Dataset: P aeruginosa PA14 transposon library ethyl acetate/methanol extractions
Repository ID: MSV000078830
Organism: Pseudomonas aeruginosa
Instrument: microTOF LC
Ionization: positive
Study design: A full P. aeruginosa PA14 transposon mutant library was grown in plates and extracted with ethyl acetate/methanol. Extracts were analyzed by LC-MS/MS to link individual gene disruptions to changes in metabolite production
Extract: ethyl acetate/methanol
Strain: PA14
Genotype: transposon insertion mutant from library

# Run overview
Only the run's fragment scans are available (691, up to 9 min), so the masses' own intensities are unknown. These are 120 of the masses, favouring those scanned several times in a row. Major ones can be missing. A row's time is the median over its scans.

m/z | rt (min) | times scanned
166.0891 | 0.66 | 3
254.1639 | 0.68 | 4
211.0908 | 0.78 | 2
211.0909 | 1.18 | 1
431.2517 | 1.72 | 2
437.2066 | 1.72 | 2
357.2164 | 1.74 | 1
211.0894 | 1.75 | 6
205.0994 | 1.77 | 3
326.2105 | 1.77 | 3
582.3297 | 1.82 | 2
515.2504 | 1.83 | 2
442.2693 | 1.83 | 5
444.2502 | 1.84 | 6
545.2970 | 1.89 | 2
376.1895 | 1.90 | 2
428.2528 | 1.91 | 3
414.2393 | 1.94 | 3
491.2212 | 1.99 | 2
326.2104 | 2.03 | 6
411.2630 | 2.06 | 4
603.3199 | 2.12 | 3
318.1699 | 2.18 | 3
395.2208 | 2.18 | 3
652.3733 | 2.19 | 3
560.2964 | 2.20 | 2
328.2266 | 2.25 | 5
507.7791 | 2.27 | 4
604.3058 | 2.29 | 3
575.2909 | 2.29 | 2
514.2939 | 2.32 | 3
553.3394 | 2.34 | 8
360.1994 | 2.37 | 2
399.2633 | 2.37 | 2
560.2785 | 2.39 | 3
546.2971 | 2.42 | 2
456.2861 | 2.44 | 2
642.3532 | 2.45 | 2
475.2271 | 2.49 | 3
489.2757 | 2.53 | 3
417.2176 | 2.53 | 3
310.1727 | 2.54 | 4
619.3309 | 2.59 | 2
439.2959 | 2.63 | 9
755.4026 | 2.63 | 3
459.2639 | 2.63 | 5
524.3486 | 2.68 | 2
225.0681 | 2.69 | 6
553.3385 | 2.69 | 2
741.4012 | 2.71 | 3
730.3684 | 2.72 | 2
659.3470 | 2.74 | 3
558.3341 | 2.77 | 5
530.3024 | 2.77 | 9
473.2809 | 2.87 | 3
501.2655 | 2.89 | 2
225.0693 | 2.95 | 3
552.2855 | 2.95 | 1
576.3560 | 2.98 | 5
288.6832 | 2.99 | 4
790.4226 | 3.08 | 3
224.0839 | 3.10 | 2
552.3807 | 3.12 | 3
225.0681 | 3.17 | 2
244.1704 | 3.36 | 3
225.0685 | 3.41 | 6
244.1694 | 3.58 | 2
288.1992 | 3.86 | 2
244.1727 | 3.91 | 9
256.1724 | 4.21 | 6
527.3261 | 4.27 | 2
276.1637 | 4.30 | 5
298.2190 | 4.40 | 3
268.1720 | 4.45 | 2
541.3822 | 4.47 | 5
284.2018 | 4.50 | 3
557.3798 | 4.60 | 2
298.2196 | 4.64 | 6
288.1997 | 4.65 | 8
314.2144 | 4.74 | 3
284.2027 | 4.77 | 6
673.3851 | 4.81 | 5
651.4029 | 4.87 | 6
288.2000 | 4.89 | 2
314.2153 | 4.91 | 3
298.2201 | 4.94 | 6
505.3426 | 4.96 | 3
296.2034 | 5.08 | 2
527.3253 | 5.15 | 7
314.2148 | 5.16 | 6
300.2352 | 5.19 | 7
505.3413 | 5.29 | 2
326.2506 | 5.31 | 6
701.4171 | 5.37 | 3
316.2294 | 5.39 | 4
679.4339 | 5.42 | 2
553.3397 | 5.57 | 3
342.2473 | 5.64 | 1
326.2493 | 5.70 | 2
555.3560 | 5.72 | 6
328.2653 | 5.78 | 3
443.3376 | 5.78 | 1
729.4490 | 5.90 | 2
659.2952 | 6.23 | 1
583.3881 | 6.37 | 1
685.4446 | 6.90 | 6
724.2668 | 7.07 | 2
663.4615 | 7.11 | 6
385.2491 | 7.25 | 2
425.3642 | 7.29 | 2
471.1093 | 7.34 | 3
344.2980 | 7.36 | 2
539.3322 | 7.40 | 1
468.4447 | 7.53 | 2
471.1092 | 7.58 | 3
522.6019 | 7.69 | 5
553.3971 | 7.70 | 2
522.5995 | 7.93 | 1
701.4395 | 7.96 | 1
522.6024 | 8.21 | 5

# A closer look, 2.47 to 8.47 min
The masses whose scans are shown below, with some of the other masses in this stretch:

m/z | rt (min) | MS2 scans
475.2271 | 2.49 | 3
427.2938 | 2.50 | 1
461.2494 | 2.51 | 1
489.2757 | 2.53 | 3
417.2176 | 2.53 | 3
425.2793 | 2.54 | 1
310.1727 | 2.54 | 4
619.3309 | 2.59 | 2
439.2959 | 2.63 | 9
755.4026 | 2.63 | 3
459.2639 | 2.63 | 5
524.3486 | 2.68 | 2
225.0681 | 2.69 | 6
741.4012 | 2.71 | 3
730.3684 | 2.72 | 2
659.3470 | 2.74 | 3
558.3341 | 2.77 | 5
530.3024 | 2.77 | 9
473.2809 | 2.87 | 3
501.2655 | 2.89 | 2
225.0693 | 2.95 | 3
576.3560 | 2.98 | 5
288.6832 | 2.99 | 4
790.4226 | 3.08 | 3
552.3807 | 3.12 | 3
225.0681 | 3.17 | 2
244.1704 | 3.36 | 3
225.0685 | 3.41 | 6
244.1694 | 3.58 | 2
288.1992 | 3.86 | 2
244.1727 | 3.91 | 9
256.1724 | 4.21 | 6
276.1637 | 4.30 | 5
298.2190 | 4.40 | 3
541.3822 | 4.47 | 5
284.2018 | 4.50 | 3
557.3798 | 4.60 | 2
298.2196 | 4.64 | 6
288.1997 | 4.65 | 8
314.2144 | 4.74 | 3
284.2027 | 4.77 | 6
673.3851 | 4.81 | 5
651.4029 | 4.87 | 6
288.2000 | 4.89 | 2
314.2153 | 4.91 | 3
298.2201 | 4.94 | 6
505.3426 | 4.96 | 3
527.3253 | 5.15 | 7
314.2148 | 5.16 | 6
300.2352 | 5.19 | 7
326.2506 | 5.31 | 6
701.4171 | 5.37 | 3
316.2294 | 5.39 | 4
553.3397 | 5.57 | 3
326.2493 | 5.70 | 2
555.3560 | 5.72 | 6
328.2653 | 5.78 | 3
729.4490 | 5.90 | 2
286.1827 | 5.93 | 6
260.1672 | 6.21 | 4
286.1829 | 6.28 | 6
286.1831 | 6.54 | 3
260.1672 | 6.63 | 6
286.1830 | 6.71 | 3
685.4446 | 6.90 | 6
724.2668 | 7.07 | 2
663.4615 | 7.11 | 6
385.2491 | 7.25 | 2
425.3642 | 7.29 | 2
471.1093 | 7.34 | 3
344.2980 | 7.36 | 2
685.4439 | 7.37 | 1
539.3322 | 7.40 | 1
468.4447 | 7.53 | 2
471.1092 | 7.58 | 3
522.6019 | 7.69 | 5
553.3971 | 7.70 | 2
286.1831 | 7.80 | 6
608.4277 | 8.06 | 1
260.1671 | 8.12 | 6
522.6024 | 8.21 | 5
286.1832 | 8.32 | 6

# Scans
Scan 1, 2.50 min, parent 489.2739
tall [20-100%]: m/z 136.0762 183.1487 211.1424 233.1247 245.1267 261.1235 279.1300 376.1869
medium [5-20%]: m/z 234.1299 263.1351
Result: Tentatively CC(C)CC(N)C(=O)N1CCCC1C(=O)NC(Cc1ccc(O)cc1)C(=O)N1CCCC1C(=O)O or a related isomer (C25H36N4O6, [M+H]+). A better scan would help confirm this. Estimated probability 0.52.
Ranked candidates for C25H36N4O6 [M+H]+: CC(C)CC(N)C(=O)N1CCCC1C(=O)NC(Cc1ccc(O)cc1)C(=O)N1CCCC1C(=O)O 0.30; CCC(C)C(N)C(=O)N1CCCC1C(=O)NC(Cc1ccc(O)cc1)C(=O)N1CCCC1C(=O)O (in silico) 0.05; not listed 0.65
Annotated peaks: 279.1300 = C9H19N4O6+; 263.1351 = C9H19N4O5+; 261.1235 = C14H17N2O3+; 233.1247 = C8H17N4O4+; 183.1487 = C10H19N2O+; 136.0762 = C8H10NO+

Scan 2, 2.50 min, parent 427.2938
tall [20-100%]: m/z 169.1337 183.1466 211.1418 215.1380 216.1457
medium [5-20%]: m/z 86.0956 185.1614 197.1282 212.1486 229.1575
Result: Ion C21H39N4O5+, likely [M+H]+ of C21H38N4O5; structure open. Estimated probability 0.86. Class: Polypeptides. A better scan would help confirm this.
Ranked candidates for C21H38N4O5 [M+H]+: CC(C)CC(NC(=O)C(N)C(C)C)C(=O)N1CCCC1C(=O)NC(C(=O)O)C(C)C 0.26; CCC(C)C(NC(=O)C(N)C(C)C)C(=O)N1CCCC1C(=O)NC(C(=O)O)C(C)C (in silico) 0.05; CC(C)CC(N)C(=O)NC(C(=O)N1CCCC1C(=O)NC(C(=O)O)C(C)C)C(C)C (in silico) 0.03; not listed 0.66
Annotated peaks: 229.1575 = C16H21O+; 215.1380 = C10H19N2O3+; 197.1282 = C10H17N2O2+; 169.1337 = C9H17N2O+; 86.0956 = C5H12N+

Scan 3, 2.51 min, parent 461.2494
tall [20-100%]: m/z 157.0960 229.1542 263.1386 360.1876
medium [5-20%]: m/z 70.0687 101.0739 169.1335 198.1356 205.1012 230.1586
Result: Ion formula probably C20H37N4O6S+. A better scan would help confirm this. Estimated probability 0.57.
Annotated peaks: 263.1386 = C14H19N2O3+; 229.1542 = C11H21N2O3+; 169.1335 = C9H17N2O+; 157.0960 = C7H13N2O2+

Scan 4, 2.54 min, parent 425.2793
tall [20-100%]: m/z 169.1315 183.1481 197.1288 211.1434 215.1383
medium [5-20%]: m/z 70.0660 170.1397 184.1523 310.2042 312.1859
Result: Ion C21H37N4O5+, likely [M+H]+ of C21H36N4O5; structure open. A better scan would help confirm this. Estimated probability 0.83.
Ranked candidates for C21H36N4O5 [M+H]+: CC(C)CC(N)C(=O)N1CCCC1C(=O)NC(C(=O)N1CCCC1C(=O)O)C(C)C (in silico) 0.12; CCC(C)C(N)C(=O)N1CCCC1C(=O)NC(C(=O)N1CCCC1C(=O)O)C(C)C (in silico) 0.04; not listed 0.84
Annotated peaks: 215.1383 = C10H19N2O3+; 211.1434 = C11H19N2O2+; 197.1288 = C10H17N2O2+; 183.1481 = C10H19N2O+; 169.1315 = C9H17N2O+; 70.0660 = C4H8N+

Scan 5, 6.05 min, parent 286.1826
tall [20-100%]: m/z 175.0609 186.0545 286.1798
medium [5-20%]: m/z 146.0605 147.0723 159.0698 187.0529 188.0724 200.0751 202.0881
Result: Probably not a sample metabolite as such: calcium adduct ion, CaC15H29NNa+. Estimated probability 0.79.

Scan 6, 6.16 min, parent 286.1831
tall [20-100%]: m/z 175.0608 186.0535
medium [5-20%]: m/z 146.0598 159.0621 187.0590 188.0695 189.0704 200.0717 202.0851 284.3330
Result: Probably not a sample metabolite as such: calcium adduct ion, CaC15H29NNa+. Estimated probability 0.79.

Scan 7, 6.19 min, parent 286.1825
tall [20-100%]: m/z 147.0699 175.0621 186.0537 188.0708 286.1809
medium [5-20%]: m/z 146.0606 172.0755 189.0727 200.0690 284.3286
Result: Ion C18H24NO2+, likely [M+H]+ of C18H23NO2; structure open. A better scan would help confirm this. Estimated probability 0.89.
Ranked candidates for C18H23NO2 [M+H]+: 1-hydroxy-2-(non-1-en-1-yl)quinolin-4-one, CCCCCCCC=Cc1cc(=O)c2ccccc2n1O 0.28; CCCCCCCC=Cc1[nH]c2ccccc2c(=O)c1O (in silico) 0.10; not listed 0.62
Annotated peaks: 286.1809 = C18H24NO2+ precursor; 200.0690 = C12H10NO2+; 188.0708 = C11H10NO2+; 186.0537 = C11H8NO2+; 172.0755 = C11H10NO+; 146.0606 = C9H8NO+

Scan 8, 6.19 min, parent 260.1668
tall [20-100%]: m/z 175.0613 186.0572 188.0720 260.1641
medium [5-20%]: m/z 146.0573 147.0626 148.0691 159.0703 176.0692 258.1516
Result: Ion C16H22NO2+, likely [M+H]+ of C16H21NO2; structure open. Estimated probability 0.77.
Ranked candidates for C16H21NO2 [M+H]+: 2-heptyl-3-hydroxy-4(1H)-Quinolone, CCCCCCCc1nc2ccccc2c(O)c1O 0.38; not listed 0.62
Annotated peaks: 260.1641 = C16H22NO2+ precursor; 188.0720 = C11H10NO2+; 176.0692 = C10H10NO2+

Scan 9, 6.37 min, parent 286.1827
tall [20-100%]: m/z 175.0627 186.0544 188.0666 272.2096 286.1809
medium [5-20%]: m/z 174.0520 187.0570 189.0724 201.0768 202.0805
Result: Ion formula probably C18H24NO2+. Estimated probability 0.58.
Ranked candidates for C18H23NO2 [M+H]+: 1-hydroxy-2-(non-1-en-1-yl)quinolin-4-one, CCCCCCCC=Cc1cc(=O)c2ccccc2n1O 0.39; not listed 0.61
Annotated peaks: 286.1809 = C18H24NO2+ precursor; 186.0544 = C11H8NO2+

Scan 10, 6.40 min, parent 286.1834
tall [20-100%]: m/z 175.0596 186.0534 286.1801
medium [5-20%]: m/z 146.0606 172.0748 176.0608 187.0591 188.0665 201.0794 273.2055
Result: Probably not a sample metabolite as such: calcium adduct ion, CaC15H29NNa+. Estimated probability 0.79.

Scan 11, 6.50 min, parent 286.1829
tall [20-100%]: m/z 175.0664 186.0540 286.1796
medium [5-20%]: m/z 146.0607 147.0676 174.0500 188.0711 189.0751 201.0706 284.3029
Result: Ion C18H24NO2+, likely [M+H]+ of C18H23NO2; structure open. A better scan would help confirm this. Estimated probability 0.80.
Annotated peaks: 286.1796 = C18H24NO2+ precursor; 188.0711 = C11H10NO2+; 186.0540 = C11H8NO2+; 146.0607 = C9H8NO+

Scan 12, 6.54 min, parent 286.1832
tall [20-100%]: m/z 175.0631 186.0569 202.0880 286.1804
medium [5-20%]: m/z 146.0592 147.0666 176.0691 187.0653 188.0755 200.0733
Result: Ion formula probably C18H24NO2+. Estimated probability 0.52.
Annotated peaks: 286.1804 = C18H24NO2+ precursor; 202.0880 = C12H12NO2+; 186.0569 = C11H8NO2+; 146.0592 = C9H8NO+

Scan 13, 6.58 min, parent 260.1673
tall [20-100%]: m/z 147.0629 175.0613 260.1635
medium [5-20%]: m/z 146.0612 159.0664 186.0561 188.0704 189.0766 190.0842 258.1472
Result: Tentatively 2-heptyl-3-hydroxy-4(1H)-Quinolone, CCCCCCCc1nc2ccccc2c(O)c1O (C16H21NO2, [M+H]+). Estimated probability 0.50.
Ranked candidates for C16H21NO2 [M+H]+: 2-heptyl-3-hydroxy-4(1H)-Quinolone, CCCCCCCc1nc2ccccc2c(O)c1O 0.50; not listed 0.50
Annotated peaks: 260.1635 = C16H22NO2+ precursor; 190.0842 = C11H12NO2+; 188.0704 = C11H10NO2+; 146.0612 = C9H8NO+

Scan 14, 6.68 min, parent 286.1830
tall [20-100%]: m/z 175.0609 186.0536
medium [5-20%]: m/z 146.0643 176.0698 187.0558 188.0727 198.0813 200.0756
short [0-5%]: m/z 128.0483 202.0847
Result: Probably not a sample metabolite as such: calcium adduct ion, CaC15H29NNa+. Estimated probability 0.79.

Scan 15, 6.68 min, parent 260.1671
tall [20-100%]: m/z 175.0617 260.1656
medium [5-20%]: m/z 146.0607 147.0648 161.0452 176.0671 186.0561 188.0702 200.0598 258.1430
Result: [M+H]+ of C16H21NO2; probably 2-heptyl-3-hydroxy-4(1H)-Quinolone, CCCCCCCc1nc2ccccc2c(O)c1O or a near isomer.

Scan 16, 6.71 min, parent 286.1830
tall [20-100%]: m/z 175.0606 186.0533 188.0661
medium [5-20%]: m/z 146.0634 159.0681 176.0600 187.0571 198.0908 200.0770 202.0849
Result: Probably not a sample metabolite as such: calcium adduct ion, CaC15H29NNa+. Estimated probability 0.79.

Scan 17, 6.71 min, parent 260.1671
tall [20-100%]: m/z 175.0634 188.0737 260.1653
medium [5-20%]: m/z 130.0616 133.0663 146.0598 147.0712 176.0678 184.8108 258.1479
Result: Ion C16H22NO2+, likely [M+H]+ of C16H21NO2; structure open.

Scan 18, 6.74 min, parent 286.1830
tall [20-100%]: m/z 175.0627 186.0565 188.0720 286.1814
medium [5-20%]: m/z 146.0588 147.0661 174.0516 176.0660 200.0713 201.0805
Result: Probably not a sample metabolite as such: calcium adduct ion, CaC15H29NNa+. Estimated probability 0.79.

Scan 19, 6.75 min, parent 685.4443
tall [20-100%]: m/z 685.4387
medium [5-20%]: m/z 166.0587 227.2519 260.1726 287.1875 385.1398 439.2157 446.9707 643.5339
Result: Ion formula probably C42H63NaO4P+. This ion alone may not settle the call.

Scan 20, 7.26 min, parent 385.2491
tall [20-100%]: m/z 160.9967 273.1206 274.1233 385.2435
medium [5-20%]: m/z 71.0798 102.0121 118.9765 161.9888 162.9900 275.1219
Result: Ion C19H37N4S2+, likely [M+H]+ of C19H36N4S2; structure open. Estimated probability 0.71.
Ranked candidates for C19H36N4S2 [M+H]+: 6-(dioctylamino)-1H-1,3,5-triazine-2,4-dithione, CCCCCCCCN(CCCCCCCC)c1nc(=S)[nH]c(=S)[nH]1 0.10; 6-[bis(2-ethylhexyl)amino]-1H-1,3,5-triazine-2,4-dithione, CCCCC(CC)CN(CC(CC)CCCC)c1nc(=S)[nH]c(=S)[nH]1 0.06; not listed 0.84
Annotated peaks: 385.2435 = C19H37N4S2+ precursor; 273.1206 = C11H21N4S2+

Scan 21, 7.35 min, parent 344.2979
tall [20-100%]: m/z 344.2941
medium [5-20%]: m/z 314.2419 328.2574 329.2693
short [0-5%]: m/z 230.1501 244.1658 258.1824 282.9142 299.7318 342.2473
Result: Ion formula probably C23H38NO+. A better scan would help confirm this.

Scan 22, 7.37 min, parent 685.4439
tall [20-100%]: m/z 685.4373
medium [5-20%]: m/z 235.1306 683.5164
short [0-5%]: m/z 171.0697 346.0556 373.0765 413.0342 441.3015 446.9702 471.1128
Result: Ion formula probably C42H63NaO4P+. This ion alone may not settle the call.

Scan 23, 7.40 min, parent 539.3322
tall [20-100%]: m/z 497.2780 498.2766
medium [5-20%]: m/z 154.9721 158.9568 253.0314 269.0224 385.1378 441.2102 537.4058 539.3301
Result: Ion formula probably C31H49NaO4P+. This ion alone may not settle the call. Estimated probability 0.55.
Annotated peaks: 539.3301 = C31H49NaO4P+ precursor; 497.2780 = C28H43NaO4P+

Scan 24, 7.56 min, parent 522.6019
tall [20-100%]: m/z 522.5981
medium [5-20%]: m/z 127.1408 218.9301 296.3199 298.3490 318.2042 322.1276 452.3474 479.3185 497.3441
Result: Ion formula probably C36H76N+. A better scan would help confirm this.

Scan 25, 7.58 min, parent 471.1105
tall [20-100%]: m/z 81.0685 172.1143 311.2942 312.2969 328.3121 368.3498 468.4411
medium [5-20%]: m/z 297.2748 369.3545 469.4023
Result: Ion formula probably C26H16N4NaO4+. This ion alone may not settle the call. Much of the strong signal is not assigned to this ion.

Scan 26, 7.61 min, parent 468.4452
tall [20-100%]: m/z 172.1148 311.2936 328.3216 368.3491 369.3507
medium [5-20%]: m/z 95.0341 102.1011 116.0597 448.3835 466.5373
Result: Tentatively CCCCCCCCCCCCCCCCCC(=O)OCCN1C(C)(C)CC(O)CC1(C)C or a related isomer (C29H57NO3, [M+H]+). Estimated probability 0.59.
Annotated peaks: 368.3491 = C23H46NO2+; 328.3216 = C20H42NO2+; 311.2936 = C20H39O2+

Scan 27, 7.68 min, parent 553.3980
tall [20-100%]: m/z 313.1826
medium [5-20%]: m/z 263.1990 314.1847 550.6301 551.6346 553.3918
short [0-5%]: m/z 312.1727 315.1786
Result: Ion C30H58NaO5S+, likely [M+Na]+ of C30H58O5S; structure open. Estimated probability 0.70.
Ranked candidates for C30H58O5S [M+Na]+: Didodecyl 3,3'-sulphinylbispropionate, CCCCCCCCCCCCOC(=O)CC[S+]([O-])CCC(=O)OCCCCCCCCCCCC 0.37; not listed 0.63

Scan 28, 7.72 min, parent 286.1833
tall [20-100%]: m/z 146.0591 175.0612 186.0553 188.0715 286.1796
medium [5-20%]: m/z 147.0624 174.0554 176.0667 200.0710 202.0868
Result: Probably not a sample metabolite as such: calcium adduct ion, CaC15H29NNa+. Estimated probability 0.79.

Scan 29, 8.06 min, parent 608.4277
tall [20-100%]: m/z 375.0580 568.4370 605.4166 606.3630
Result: Ion formula probably C36H60NNaO3P+. This ion alone may not settle the call.

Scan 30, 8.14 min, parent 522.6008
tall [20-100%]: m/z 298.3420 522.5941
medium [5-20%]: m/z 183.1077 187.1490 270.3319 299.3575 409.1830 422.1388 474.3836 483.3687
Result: Ion formula probably C36H76N+. A better scan would help confirm this.

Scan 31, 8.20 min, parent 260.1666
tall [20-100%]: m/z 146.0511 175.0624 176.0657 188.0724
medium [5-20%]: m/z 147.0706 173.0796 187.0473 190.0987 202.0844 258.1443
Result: Tentatively 2-heptyl-3-hydroxy-4(1H)-Quinolone, CCCCCCCc1nc2ccccc2c(O)c1O or a related isomer (C16H21NO2, [M+H]+). A better scan would help confirm this. Estimated probability 0.63.
Ranked candidates for C16H21NO2 [M+H]+: 2-heptyl-3-hydroxy-4(1H)-Quinolone, CCCCCCCc1nc2ccccc2c(O)c1O 0.38; not listed 0.62
Annotated peaks: 202.0844 = C12H12NO2+; 188.0724 = C11H10NO2+

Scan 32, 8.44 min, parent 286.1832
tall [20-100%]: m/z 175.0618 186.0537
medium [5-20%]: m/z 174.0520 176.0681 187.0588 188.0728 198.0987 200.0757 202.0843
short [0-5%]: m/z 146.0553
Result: Probably not a sample metabolite as such: calcium adduct ion, CaC15H29NNa+. Estimated probability 0.79.

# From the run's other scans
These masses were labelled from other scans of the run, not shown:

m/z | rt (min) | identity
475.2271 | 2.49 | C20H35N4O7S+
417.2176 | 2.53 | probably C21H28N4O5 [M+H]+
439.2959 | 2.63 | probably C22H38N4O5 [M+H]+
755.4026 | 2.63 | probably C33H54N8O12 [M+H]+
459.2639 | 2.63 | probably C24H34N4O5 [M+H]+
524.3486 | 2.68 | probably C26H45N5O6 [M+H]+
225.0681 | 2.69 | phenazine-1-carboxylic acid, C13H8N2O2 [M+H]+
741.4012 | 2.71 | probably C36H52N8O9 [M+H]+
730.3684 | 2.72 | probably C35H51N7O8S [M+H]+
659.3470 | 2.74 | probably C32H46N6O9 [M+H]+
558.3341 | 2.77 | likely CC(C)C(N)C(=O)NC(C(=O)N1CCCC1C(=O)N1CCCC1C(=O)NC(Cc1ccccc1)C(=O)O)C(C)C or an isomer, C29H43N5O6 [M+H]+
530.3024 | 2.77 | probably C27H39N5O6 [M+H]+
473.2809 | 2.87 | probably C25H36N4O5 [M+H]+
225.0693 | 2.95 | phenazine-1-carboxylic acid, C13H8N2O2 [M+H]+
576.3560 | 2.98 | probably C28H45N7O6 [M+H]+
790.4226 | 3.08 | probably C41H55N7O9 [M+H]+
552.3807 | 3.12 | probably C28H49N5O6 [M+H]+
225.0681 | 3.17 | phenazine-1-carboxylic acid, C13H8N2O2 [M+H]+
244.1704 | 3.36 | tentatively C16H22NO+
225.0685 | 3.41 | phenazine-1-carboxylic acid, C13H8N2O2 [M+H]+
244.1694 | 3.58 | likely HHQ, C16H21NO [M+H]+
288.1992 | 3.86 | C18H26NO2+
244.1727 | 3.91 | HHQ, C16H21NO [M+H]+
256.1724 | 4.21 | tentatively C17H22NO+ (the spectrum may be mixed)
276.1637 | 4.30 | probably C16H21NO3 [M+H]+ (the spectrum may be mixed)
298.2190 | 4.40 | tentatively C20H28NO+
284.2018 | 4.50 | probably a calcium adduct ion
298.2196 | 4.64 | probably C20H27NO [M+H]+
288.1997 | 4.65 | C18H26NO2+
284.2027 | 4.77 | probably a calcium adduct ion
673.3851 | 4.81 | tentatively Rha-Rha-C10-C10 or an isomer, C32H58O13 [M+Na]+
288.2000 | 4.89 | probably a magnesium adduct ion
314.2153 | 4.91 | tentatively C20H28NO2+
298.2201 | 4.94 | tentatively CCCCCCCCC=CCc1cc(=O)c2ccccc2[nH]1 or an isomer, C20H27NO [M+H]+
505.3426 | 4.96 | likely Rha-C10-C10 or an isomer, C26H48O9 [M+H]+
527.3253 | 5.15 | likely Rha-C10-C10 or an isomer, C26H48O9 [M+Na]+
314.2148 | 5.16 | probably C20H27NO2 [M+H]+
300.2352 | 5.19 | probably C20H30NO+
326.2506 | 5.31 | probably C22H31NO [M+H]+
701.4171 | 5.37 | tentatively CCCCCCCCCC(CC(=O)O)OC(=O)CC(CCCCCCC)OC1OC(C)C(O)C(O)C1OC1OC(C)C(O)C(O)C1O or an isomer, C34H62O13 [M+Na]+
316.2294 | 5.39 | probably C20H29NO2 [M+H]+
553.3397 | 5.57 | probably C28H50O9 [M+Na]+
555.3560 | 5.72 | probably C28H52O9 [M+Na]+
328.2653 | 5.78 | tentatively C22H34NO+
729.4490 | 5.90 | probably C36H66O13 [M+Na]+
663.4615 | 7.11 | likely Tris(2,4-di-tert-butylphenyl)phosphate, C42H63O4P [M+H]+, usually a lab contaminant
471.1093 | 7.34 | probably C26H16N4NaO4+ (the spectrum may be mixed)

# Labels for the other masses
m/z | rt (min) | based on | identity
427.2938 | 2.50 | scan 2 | probably C21H38N4O5 [M+H]+
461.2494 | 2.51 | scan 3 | tentatively C20H37N4O6S+
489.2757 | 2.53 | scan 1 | tentatively CC(C)CC(N)C(=O)N1CCCC1C(=O)NC(Cc1ccc(O)cc1)C(=O)N1CCCC1C(=O)O or an isomer, C25H36N4O6 [M+H]+
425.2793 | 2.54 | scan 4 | probably C21H36N4O5 [M+H]+
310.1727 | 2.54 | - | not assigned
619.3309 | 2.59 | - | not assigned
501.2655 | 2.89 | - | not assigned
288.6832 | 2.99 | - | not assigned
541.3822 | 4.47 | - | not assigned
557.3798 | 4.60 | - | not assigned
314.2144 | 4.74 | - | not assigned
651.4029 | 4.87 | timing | probably [M+H]+ of the molecule that gives 673.3851 (tentatively Rha-Rha-C10-C10 or an isomer)
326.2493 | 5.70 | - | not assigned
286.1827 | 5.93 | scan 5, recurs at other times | probably a calcium adduct ion (perhaps background, or a peak's tail)
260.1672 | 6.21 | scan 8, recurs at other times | probably C16H21NO2 [M+H]+ (perhaps background, or a peak's tail)
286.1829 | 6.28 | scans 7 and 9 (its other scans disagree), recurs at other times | probably C18H23NO2 [M+H]+ (perhaps background, or a peak's tail)
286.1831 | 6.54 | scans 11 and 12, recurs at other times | probably C18H23NO2 [M+H]+ (perhaps background, or a peak's tail)
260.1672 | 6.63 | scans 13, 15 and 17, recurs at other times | likely 2-heptyl-3-hydroxy-4(1H)-Quinolone or an isomer, C16H21NO2 [M+H]+ (perhaps background, or a peak's tail)
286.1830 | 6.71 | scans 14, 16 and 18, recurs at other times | probably a calcium adduct ion (perhaps background, or a peak's tail)
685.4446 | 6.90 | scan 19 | tentatively C42H63NaO4P+
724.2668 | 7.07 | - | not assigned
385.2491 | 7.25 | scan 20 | probably C19H36N4S2 [M+H]+
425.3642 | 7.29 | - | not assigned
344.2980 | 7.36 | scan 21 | tentatively C23H38NO+
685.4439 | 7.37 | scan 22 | tentatively C42H63NaO4P+
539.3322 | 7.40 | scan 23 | tentatively C31H49NaO4P+
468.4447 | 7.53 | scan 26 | tentatively CCCCCCCCCCCCCCCCCC(=O)OCCN1C(C)(C)CC(O)CC1(C)C or an isomer, C29H57NO3 [M+H]+, usually a lab contaminant
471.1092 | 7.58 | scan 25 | tentatively C26H16N4NaO4+ (the spectrum may be mixed)
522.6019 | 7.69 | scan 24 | tentatively C36H76N+
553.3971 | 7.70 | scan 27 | probably C30H58O5S [M+Na]+
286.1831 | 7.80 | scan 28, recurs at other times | probably a calcium adduct ion (perhaps background, or a peak's tail)
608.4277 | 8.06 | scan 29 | tentatively C36H60NNaO3P+
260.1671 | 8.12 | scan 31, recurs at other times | tentatively 2-heptyl-3-hydroxy-4(1H)-Quinolone or an isomer, C16H21NO2 [M+H]+ (perhaps background, or a peak's tail)
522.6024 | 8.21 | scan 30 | tentatively C36H76N+
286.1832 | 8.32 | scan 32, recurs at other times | probably a calcium adduct ion (perhaps background, or a peak's tail)

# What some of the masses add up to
- At 4.81 min, 2 masses probably come from one molecule, tentatively Rha-Rha-C10-C10 or an isomer (C32H58O13): 673.3851 [M+Na]+ and 651.4029 [M+H]+.